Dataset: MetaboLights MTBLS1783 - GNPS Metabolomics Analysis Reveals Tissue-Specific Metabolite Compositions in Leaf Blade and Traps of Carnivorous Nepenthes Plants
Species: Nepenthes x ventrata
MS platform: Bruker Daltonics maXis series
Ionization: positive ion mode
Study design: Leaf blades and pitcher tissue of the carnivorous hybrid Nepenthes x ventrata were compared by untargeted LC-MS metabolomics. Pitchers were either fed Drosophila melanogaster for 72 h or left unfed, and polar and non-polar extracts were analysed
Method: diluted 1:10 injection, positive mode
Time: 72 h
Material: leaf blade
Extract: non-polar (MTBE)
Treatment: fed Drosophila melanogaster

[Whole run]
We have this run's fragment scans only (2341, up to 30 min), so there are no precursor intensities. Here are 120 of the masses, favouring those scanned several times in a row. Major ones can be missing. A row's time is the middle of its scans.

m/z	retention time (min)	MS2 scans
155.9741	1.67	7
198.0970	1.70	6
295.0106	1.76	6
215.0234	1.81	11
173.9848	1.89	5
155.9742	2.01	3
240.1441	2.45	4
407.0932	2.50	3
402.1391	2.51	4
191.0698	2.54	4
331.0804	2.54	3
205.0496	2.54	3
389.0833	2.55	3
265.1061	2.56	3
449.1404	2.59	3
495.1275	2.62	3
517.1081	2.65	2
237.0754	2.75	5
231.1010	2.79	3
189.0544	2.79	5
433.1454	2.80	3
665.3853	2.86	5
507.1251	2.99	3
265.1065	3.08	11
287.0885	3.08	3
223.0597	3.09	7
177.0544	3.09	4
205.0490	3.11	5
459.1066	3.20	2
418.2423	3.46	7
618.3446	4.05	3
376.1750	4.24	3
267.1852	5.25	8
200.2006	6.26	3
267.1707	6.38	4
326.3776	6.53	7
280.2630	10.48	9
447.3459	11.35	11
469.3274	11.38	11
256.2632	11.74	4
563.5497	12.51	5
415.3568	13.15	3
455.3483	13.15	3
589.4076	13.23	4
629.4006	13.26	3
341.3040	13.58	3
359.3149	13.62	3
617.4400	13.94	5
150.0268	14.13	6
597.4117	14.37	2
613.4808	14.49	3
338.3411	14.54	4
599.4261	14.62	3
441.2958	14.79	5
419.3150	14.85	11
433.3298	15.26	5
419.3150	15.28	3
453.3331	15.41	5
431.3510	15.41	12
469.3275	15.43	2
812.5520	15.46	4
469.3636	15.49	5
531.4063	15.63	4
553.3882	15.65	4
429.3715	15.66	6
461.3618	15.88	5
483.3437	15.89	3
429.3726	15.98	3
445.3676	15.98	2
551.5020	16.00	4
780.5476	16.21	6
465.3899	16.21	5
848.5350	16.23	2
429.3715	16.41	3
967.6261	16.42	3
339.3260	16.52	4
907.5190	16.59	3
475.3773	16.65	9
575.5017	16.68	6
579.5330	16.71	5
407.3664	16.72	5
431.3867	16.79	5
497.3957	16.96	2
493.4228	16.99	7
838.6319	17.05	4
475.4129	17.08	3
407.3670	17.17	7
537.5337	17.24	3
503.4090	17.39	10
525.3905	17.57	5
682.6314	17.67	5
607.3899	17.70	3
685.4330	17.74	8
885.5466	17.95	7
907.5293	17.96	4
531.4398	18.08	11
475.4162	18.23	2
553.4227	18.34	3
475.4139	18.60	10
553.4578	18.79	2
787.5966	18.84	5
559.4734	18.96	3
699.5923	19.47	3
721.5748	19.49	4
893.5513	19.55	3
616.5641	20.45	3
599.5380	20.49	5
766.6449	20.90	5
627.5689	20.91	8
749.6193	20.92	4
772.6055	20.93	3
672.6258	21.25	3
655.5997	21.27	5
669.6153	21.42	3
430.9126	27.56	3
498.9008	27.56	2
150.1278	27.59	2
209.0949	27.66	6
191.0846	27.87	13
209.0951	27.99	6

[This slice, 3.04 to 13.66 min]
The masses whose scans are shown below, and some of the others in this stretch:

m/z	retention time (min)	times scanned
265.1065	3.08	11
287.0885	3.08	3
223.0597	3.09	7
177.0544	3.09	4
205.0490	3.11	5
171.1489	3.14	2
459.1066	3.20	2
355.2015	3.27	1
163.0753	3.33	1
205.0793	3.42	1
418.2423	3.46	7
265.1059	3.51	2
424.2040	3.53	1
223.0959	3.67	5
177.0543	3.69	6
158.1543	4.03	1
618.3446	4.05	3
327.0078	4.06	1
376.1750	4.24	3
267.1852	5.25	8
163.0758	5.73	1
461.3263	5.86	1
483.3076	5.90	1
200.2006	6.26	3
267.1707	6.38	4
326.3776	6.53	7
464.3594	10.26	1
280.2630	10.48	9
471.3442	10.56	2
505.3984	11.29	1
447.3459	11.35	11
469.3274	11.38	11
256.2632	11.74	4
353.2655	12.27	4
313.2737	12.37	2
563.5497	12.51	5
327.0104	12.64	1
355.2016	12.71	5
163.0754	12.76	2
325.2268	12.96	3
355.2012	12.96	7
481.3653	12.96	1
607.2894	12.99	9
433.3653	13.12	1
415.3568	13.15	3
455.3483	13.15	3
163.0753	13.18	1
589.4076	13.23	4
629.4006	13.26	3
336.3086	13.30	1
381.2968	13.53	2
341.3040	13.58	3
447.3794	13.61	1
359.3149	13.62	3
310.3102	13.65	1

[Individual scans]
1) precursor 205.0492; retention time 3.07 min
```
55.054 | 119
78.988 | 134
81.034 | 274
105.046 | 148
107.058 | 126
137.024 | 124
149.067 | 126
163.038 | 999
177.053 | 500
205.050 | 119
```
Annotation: Best ion formula, uncertain: C11H9O4+. Estimated probability 0.86.
Peak formulas, by exact mass: 205.050 C11H9O4+ precursor; 163.038 C9H7O3+ (loss of C2H2O); 81.034 C5H5O+ (loss of C6H4O3)

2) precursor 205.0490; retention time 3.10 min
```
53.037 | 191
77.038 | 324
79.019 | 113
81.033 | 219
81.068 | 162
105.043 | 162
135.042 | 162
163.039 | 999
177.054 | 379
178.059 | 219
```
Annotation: C11H9O4+; most likely C11H8O4 as [M+H]+. No structure assigned. Estimated probability 0.79.
Peak formulas, by exact mass: 177.054 C10H9O3+ (loss of CO); 163.039 C9H7O3+ (loss of C2H2O); 81.033 C5H5O+ (loss of C6H4O3); 77.038 C6H5+ (loss of C5H4O4)

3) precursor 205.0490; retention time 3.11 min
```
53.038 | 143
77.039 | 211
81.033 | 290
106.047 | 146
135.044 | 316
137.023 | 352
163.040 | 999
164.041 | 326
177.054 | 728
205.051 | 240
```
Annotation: C11H9O4+; most likely C11H8O4 as [M+H]+. No structure assigned. A better scan would help confirm this. Estimated probability 0.87.
Peak formulas, by exact mass: 205.051 C11H9O4+ precursor; 177.054 C10H9O3+ (loss of CO); 163.040 C9H7O3+ (loss of C2H2O); 137.023 C7H5O3+ (loss of C4H4O); 135.044 C8H7O2+ (loss of C3H2O2); 81.033 C5H5O+ (loss of C6H4O3); 77.039 C6H5+ (loss of C5H4O4); 53.038 C4H5+ (loss of C7H4O4)
Ranked candidates for C11H8O4 [M+H]+: 0.35 2-acetyl-5-hydroxychromen-4-one, CC(=O)c1cc(=O)c2c(O)cccc2o1; 0.09 (4-oxochromen-5-yl) acetate, CC(=O)Oc1cccc2occc(=O)c12; 0.07 7-hydroxy-2-methyl-4-oxochromene-8-carbaldehyde, Cc1cc(=O)c2ccc(O)c(C=O)c2o1; 0.49 other

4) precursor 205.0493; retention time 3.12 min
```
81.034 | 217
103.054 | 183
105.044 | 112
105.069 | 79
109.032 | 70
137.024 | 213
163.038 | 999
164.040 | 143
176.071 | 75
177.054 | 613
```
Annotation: Ion formula C11H9O4+; adduct and structure open. A better scan would help confirm this. Estimated probability 0.97.
Peak formulas, by exact mass: 177.054 C10H9O3+ (loss of CO); 163.038 C9H7O3+ (loss of C2H2O); 105.069 C8H9+ (loss of C3O4); 103.054 C8H7+ (loss of C3H2O4); 81.034 C5H5O+ (loss of C6H4O3)

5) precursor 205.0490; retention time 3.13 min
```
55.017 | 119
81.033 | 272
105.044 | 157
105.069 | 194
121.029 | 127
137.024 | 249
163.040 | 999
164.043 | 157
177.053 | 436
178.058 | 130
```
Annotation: Ion formula C11H9O4+; adduct and structure open. A better scan would help confirm this.

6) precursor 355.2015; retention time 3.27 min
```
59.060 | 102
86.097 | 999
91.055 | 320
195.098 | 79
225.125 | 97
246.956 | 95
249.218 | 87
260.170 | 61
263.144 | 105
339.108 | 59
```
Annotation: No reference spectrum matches. No confident formula. Low-mass fragments fit 86.097 C5H12N+, 59.060 C2H7N2+.

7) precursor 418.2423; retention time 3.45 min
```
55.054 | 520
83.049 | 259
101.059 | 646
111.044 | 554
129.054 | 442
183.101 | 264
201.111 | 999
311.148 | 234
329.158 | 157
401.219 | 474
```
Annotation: Ion formula C20H36NO8+; adduct and structure open. Estimated probability 1.00.
Peak formulas, by exact mass: 201.111 C10H17O4+; 183.101 C10H15O3+; 129.054 C6H9O3+; 111.044 C6H7O2+; 101.059 C5H9O2+; 83.049 C5H7O+; 55.054 C4H7+

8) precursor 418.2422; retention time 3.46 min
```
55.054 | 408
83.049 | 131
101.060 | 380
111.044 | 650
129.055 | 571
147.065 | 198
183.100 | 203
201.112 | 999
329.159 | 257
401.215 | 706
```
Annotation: Ion formula C20H36NO8+; adduct and structure open. Estimated probability 1.00.
Peak formulas, by exact mass: 401.215 C20H33O8+ (loss of NH3); 329.159 C16H25O7+ (loss of C4H11NO); 201.112 C10H17O4+; 147.065 C6H11O4+; 129.055 C6H9O3+; 111.044 C6H7O2+; 101.060 C5H9O2+; 83.049 C5H7O+; 55.054 C4H7+

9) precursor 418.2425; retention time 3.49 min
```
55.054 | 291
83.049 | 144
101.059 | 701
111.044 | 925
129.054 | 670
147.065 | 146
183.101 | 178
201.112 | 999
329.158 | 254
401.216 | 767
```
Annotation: Ion formula C20H36NO8+; adduct and structure open. Estimated probability 1.00.
Peak formulas, by exact mass: 401.216 C20H33O8+ (loss of NH3); 329.158 C16H25O7+ (loss of C4H11NO); 201.112 C10H17O4+; 183.101 C10H15O3+; 147.065 C6H11O4+; 129.054 C6H9O3+; 111.044 C6H7O2+; 101.059 C5H9O2+; 83.049 C5H7O+; 55.054 C4H7+

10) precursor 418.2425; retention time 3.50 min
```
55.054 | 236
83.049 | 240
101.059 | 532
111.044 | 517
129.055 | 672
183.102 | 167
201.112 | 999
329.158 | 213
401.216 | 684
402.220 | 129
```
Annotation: Ion formula C20H36NO8+; adduct and structure open. Estimated probability 1.00.
Peak formulas, by exact mass: 401.216 C20H33O8+ (loss of NH3); 201.112 C10H17O4+; 183.102 C10H15O3+; 129.055 C6H9O3+; 111.044 C6H7O2+; 101.059 C5H9O2+; 83.049 C5H7O+; 55.054 C4H7+

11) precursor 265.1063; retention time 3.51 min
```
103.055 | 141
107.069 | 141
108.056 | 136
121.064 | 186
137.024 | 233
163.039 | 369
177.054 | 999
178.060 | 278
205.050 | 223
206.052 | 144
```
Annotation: C14H17O5+; most likely C14H16O5 as [M+H]+. No structure assigned. Estimated probability 0.91.
Peak formulas, by exact mass: 205.050 C11H9O4+ (loss of C3H8O); 177.054 C10H9O3+ (loss of C4H8O2); 163.039 C9H7O3+ (loss of C5H10O2); 121.064 C8H9O+ (loss of C6H8O4); 107.069 C4H11O3+ (loss of C10H6O2); 103.055 C8H7+ (loss of C6H10O5)

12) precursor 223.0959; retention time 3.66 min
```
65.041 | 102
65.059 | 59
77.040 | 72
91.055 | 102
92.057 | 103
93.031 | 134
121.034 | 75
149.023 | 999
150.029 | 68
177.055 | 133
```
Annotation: C12H15O4+; most likely C12H14O4 as [M+H]+. No structure assigned. Estimated probability 0.93. Likely class: Benzene and substituted derivatives.
Peak formulas, by exact mass: 177.055 C10H9O3+ (loss of C2H6O); 149.023 C8H5O3+ (loss of C4H10O); 91.055 C7H7+ (loss of C5H8O4)
Ranked candidates for C12H14O4 [M+H]+: 0.39 Diethyl phthalate, CCOC(=O)c1ccccc1C(=O)OCC; 0.11 Monobutyl phthalate, CCCCOC(=O)c1ccccc1C(=O)O; 0.50 other

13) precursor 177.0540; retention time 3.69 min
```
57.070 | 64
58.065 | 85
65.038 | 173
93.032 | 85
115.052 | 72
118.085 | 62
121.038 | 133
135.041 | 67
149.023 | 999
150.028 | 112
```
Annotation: Ion formula C10H9O3+; adduct and structure open. Estimated probability 1.00.
Peak formulas, by exact mass: 149.023 C8H5O3+ (loss of C2H4); 65.038 C5H5+ (loss of C5H4O3)
Ranked candidates for C10H10O4 [M+H-H2O]+: 0.17 Monoethyl phthalate, CCOC(=O)c1ccccc1C(=O)O; 0.83 other

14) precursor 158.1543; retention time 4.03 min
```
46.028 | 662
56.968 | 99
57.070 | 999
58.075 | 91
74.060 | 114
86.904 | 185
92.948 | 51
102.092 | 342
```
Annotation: C9H20NO+; most likely C9H19NO as [M+H]+. No structure assigned. Estimated probability 0.96.
Peak formulas, by exact mass: 102.092 C5H12NO+ (loss of C4H8); 74.060 C3H8NO+ (loss of C6H12); 57.070 C4H9+ (loss of C5H11NO); 46.028 CH4NO+ (loss of C8H16)

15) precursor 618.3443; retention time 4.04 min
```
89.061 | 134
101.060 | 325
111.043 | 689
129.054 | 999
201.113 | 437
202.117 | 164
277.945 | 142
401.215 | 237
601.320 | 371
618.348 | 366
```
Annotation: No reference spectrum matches. No confident formula. Mass differences fit NH3 to 601.320. Low-mass fragments fit 101.060 C5H9O2+.

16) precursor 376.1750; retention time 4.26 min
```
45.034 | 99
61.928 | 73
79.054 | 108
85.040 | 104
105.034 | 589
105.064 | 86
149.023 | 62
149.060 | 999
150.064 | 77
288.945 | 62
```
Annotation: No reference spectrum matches. Ranked ion formulas (unconfirmed): C20H26NO6+ 0.51. Under C20H26NO6+: assigned product ions: 149.060 C9H9O2+, 149.023 C8H5O3+, 105.034 C7H5O+, 79.054 C6H7+, 45.034 C2H5O+.

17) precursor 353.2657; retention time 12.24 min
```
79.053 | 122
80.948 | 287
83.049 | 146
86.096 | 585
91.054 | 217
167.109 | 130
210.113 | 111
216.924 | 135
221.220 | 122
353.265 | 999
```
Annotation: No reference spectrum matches. No confident formula. Low-mass fragments fit 91.054 C7H7+, 86.096 C5H12N+, 83.049 C5H7O+.

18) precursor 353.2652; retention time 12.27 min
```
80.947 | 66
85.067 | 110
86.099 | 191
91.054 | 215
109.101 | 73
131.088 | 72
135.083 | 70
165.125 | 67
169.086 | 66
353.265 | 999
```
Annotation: Ion formula C19H38NaO4+; adduct and structure open. Another ion of the same compound would help confirm this.

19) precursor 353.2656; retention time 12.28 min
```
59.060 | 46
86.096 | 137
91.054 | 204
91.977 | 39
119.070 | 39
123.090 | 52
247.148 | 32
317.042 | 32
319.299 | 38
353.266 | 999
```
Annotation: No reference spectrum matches. No confident formula. Low-mass fragments fit 119.070 C5H11O3+, 91.054 C7H7+, 86.096 C5H12N+, 59.060 C2H7N2+.

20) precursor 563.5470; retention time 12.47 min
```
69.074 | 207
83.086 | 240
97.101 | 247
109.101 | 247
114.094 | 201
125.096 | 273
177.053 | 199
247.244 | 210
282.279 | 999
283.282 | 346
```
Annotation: Best ion formula, uncertain: C36H71N2O2+. A better scan would help confirm this. Estimated probability 0.83.
Peak formulas, by exact mass: 282.279 C18H36NO+; 125.096 C8H13O+; 109.101 C8H13+; 97.101 C7H13+; 83.086 C6H11+

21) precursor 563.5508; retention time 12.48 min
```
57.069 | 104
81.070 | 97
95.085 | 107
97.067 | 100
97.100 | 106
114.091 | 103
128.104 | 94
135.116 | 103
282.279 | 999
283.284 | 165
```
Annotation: Best ion formula, uncertain: C36H71N2O2+. A better scan would help confirm this. Estimated probability 0.89.
Peak formulas, by exact mass: 282.279 C18H36NO+; 135.116 C10H15+; 114.091 C6H12NO+; 95.085 C7H11+; 81.070 C6H9+; 57.069 C4H9+

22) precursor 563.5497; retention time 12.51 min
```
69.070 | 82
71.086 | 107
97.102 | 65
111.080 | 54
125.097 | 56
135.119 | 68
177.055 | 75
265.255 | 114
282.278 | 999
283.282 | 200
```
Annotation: Ion formula C36H71N2O2+; adduct and structure open. A better scan would help confirm this. Estimated probability 0.98.
Peak formulas, by exact mass: 282.278 C18H36NO+; 111.080 C7H11O+; 97.102 C7H13+; 71.086 C5H11+; 69.070 C5H9+

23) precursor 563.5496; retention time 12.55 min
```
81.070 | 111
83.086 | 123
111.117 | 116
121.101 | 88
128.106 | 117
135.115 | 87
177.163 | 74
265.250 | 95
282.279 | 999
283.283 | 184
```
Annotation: Ion formula C36H71N2O2+; adduct and structure open. Estimated probability 1.00. Likely class: Fatty Acyls.
Peak formulas, by exact mass: 282.279 C18H36NO+; 177.163 C13H21+; 128.106 C7H14NO+; 121.101 C9H13+; 111.117 C8H15+; 83.086 C6H11+; 81.070 C6H9+

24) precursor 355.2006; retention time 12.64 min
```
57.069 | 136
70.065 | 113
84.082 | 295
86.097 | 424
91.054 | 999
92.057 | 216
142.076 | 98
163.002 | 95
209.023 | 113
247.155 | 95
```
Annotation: Ion formula C21H27N2O3+; adduct and structure open.

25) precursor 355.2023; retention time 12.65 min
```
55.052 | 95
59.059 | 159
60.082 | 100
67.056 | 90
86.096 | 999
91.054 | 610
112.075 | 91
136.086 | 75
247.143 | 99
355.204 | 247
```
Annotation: Best ion formula, uncertain: C21H27N2O3+. A better scan would help confirm this. Estimated probability 0.90.
Peak formulas, by exact mass: 355.204 C21H27N2O3+ precursor; 112.075 C6H10NO+; 91.054 C7H7+; 86.096 C5H12N+; 60.082 C3H10N+

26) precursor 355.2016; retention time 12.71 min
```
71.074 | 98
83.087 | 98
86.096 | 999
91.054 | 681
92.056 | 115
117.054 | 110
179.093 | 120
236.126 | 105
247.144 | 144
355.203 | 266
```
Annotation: Best ion formula, uncertain: C21H27N2O3+. A better scan would help confirm this. Estimated probability 0.87.
Peak formulas, by exact mass: 355.203 C21H27N2O3+ precursor; 247.144 C14H19N2O2+ (loss of C7H8O); 117.054 C5H9O3+; 91.054 C7H7+; 86.096 C5H12N+

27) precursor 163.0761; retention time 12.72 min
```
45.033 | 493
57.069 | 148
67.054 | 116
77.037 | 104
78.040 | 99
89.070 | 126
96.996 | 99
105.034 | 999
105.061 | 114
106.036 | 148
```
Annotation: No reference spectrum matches. No confident formula. Low-mass fragments fit 67.054 C5H7+, 57.069 C4H9+, 45.033 C2H5O+.

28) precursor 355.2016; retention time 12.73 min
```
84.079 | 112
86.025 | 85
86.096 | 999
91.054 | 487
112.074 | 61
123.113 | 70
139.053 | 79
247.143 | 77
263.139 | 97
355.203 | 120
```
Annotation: Best ion formula, uncertain: C21H27N2O3+. A better scan would help confirm this. Estimated probability 0.69.
Peak formulas, by exact mass: 355.203 C21H27N2O3+ precursor; 263.139 C14H19N2O3+ (loss of C7H8); 247.143 C14H19N2O2+ (loss of C7H8O); 139.053 C11H7+; 91.054 C7H7+; 86.096 C5H12N+

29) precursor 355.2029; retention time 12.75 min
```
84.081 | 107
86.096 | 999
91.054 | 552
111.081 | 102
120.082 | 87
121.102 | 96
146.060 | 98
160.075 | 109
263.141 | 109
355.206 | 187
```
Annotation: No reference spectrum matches. No confident formula. Low-mass fragments fit 121.102 C9H13+, 111.081 C7H11O+, 91.054 C7H7+, 86.096 C5H12N+, 84.081 C5H10N+.

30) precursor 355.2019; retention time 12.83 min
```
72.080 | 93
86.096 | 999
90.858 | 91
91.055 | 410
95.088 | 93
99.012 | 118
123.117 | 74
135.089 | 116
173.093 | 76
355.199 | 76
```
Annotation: Ion formula C21H27N2O3+; adduct and structure open. A better scan would help confirm this. Estimated probability 0.90.
Peak formulas, by exact mass: 355.199 C21H27N2O3+ precursor; 123.117 C9H15+; 91.055 C7H7+; 86.096 C5H12N+; 72.080 C4H10N+

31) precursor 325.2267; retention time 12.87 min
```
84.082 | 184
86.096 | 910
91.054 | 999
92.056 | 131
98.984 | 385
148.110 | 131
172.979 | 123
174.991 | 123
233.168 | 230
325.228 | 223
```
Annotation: Best ion formula, uncertain: C21H29N2O+. A better scan would help confirm this. Estimated probability 0.87.
Peak formulas, by exact mass: 325.228 C21H29N2O+ precursor; 91.054 C7H7+; 86.096 C5H12N+

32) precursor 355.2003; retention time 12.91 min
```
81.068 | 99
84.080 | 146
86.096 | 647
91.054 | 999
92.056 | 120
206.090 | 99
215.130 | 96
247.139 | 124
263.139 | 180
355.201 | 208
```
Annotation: Ion formula C21H27N2O3+; adduct and structure open. A better scan would help confirm this. Estimated probability 0.94.
Peak formulas, by exact mass: 355.201 C21H27N2O3+ precursor; 263.139 C14H19N2O3+ (loss of C7H8); 91.054 C7H7+; 86.096 C5H12N+

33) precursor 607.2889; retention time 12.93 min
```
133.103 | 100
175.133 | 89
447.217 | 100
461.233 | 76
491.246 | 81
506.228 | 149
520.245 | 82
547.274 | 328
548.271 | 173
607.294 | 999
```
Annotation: Best ion formula, uncertain: C36H39N4O5+. A better scan would help confirm this.

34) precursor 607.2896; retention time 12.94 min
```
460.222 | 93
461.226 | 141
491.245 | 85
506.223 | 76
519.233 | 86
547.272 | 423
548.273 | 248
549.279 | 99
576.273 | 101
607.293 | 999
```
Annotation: Best ion formula, uncertain: C36H39N4O5+. A better scan would help confirm this.

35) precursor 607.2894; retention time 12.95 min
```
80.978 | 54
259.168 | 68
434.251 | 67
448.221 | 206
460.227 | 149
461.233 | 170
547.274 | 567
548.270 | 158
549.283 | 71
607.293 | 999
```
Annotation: Best ion formula, uncertain: C36H39N4O5+.

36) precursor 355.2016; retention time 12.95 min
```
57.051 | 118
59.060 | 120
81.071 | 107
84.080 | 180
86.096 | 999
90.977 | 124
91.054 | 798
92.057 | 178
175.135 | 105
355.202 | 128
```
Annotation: Ion formula C21H27N2O3+; adduct and structure open. A better scan would help confirm this. Estimated probability 0.94.
Peak formulas, by exact mass: 355.202 C21H27N2O3+ precursor; 175.135 C12H17N+•; 91.054 C7H7+; 86.096 C5H12N+; 84.080 C5H10N+; 59.060 C2H7N2+

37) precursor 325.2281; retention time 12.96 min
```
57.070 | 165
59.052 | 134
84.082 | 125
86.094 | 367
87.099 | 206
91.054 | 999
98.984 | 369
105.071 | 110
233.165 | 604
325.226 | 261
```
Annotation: Tentatively Denatonium, CC[N+](CC)(CC(=O)Nc1c(C)cccc1C)Cc1ccccc1 (C21H29N2O, [M]+). A better scan would help confirm this. Estimated probability 0.63.
Peak formulas, by exact mass: 325.226 C21H29N2O+ precursor; 233.165 C14H21N2O+ (loss of C7H8); 105.071 C8H9+; 91.054 C7H7+; 57.070 C4H9+
Ranked candidates for C21H29N2O [M]+: 0.63 Denatonium, CC[N+](CC)(CC(=O)Nc1c(C)cccc1C)Cc1ccccc1; 0.37 other

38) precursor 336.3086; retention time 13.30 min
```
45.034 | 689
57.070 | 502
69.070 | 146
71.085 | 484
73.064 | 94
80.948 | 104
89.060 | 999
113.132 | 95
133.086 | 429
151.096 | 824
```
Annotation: Likely Triethylene Glycol Monododecyl Ether, CCCCCCCCCCCCOCCOCCOCCO or a close isomer (C18H38O4, [M+NH4]+). Estimated probability 0.73. Likely class: Organooxygen compounds.
Peak formulas, by exact mass: 151.096 C6H15O4+ (loss of C12H27N); 113.132 C8H17+; 73.064 C4H9O+; 71.085 C5H11+; 69.070 C5H9+; 57.070 C4H9+; 45.034 C2H5O+

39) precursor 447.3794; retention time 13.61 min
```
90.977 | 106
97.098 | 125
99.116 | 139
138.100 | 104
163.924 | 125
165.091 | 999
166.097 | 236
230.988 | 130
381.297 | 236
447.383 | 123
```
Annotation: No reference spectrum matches. No confident formula. Low-mass fragments fit 165.091 C10H13O2+, 99.116 C7H15+.

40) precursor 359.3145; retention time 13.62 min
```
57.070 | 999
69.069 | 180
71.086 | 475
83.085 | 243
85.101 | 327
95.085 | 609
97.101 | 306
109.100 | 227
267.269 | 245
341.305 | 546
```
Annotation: C21H43O4+; most likely C21H42O4 as [M+H]+. No structure assigned. Estimated probability 0.96.
Peak formulas, by exact mass: 341.305 C21H41O3+ (loss of H2O); 97.101 C7H13+; 95.085 C7H11+; 85.101 C6H13+; 83.085 C6H11+; 71.086 C5H11+; 69.069 C5H9+; 57.070 C4H9+

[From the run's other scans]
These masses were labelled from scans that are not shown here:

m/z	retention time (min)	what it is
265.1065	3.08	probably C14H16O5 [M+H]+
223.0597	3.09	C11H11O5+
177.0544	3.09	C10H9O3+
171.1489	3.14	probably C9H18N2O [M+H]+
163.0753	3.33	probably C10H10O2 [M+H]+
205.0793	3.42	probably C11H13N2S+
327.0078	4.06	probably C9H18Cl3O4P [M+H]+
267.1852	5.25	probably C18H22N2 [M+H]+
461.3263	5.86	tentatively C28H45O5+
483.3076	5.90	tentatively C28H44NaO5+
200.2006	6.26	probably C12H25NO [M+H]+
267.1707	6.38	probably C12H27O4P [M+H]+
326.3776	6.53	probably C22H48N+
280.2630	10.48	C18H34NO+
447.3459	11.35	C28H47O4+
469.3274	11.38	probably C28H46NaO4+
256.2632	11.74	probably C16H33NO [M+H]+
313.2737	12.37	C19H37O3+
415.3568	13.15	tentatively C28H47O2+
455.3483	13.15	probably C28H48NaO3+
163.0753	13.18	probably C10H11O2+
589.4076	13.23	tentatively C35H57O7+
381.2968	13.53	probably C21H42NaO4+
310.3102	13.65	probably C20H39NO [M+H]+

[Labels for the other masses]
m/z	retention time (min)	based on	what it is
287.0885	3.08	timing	probably [M+Na]+ of the molecule that gives 265.1065 (C14H16O5)
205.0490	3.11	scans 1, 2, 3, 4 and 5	probably C11H8O4 [M+H]+
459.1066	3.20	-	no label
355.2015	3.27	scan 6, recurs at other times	no label (perhaps background, or a peak's tail)
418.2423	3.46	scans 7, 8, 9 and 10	C20H36NO8+
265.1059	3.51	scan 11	probably C14H16O5 [M+H]+
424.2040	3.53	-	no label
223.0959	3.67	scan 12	probably C12H14O4 [M+H]+
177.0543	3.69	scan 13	C10H9O3+
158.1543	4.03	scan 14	probably C9H19NO [M+H]+
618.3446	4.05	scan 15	no label
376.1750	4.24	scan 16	no label
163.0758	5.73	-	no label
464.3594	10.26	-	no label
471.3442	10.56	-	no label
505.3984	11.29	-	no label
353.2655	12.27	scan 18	probably C19H38NaO4+
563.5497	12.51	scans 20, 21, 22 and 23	tentatively C36H71N2O2+
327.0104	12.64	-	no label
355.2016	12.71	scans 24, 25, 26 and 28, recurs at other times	probably C21H27N2O3+ (perhaps background, or a peak's tail)
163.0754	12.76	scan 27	no label
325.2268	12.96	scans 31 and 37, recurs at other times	tentatively Denatonium, C21H29N2O [M]+, usually a lab contaminant (perhaps background, or a peak's tail)
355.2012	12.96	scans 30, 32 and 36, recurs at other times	probably C21H27N2O3+ (perhaps background, or a peak's tail)
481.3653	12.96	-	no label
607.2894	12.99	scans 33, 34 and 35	tentatively C36H39N4O5+
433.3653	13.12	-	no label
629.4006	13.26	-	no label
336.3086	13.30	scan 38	likely Triethylene Glycol Monododecyl Ether or an isomer, C18H38O4 [M+NH4]+, usually a lab contaminant
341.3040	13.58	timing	probably [M+H-H2O]+ of the molecule that gives 359.3149 (C21H42O4)
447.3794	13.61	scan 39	no label
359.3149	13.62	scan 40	probably C21H42O4 [M+H]+

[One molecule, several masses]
- At 3.08 min, 2 masses probably come from one molecule, C14H16O5: 265.1065 [M+H]+ and 287.0885 [M+Na]+.
- At 13.62 min, 2 masses probably come from one molecule, C21H42O4: 359.3149 [M+H]+ and 341.3040 [M+H-H2O]+.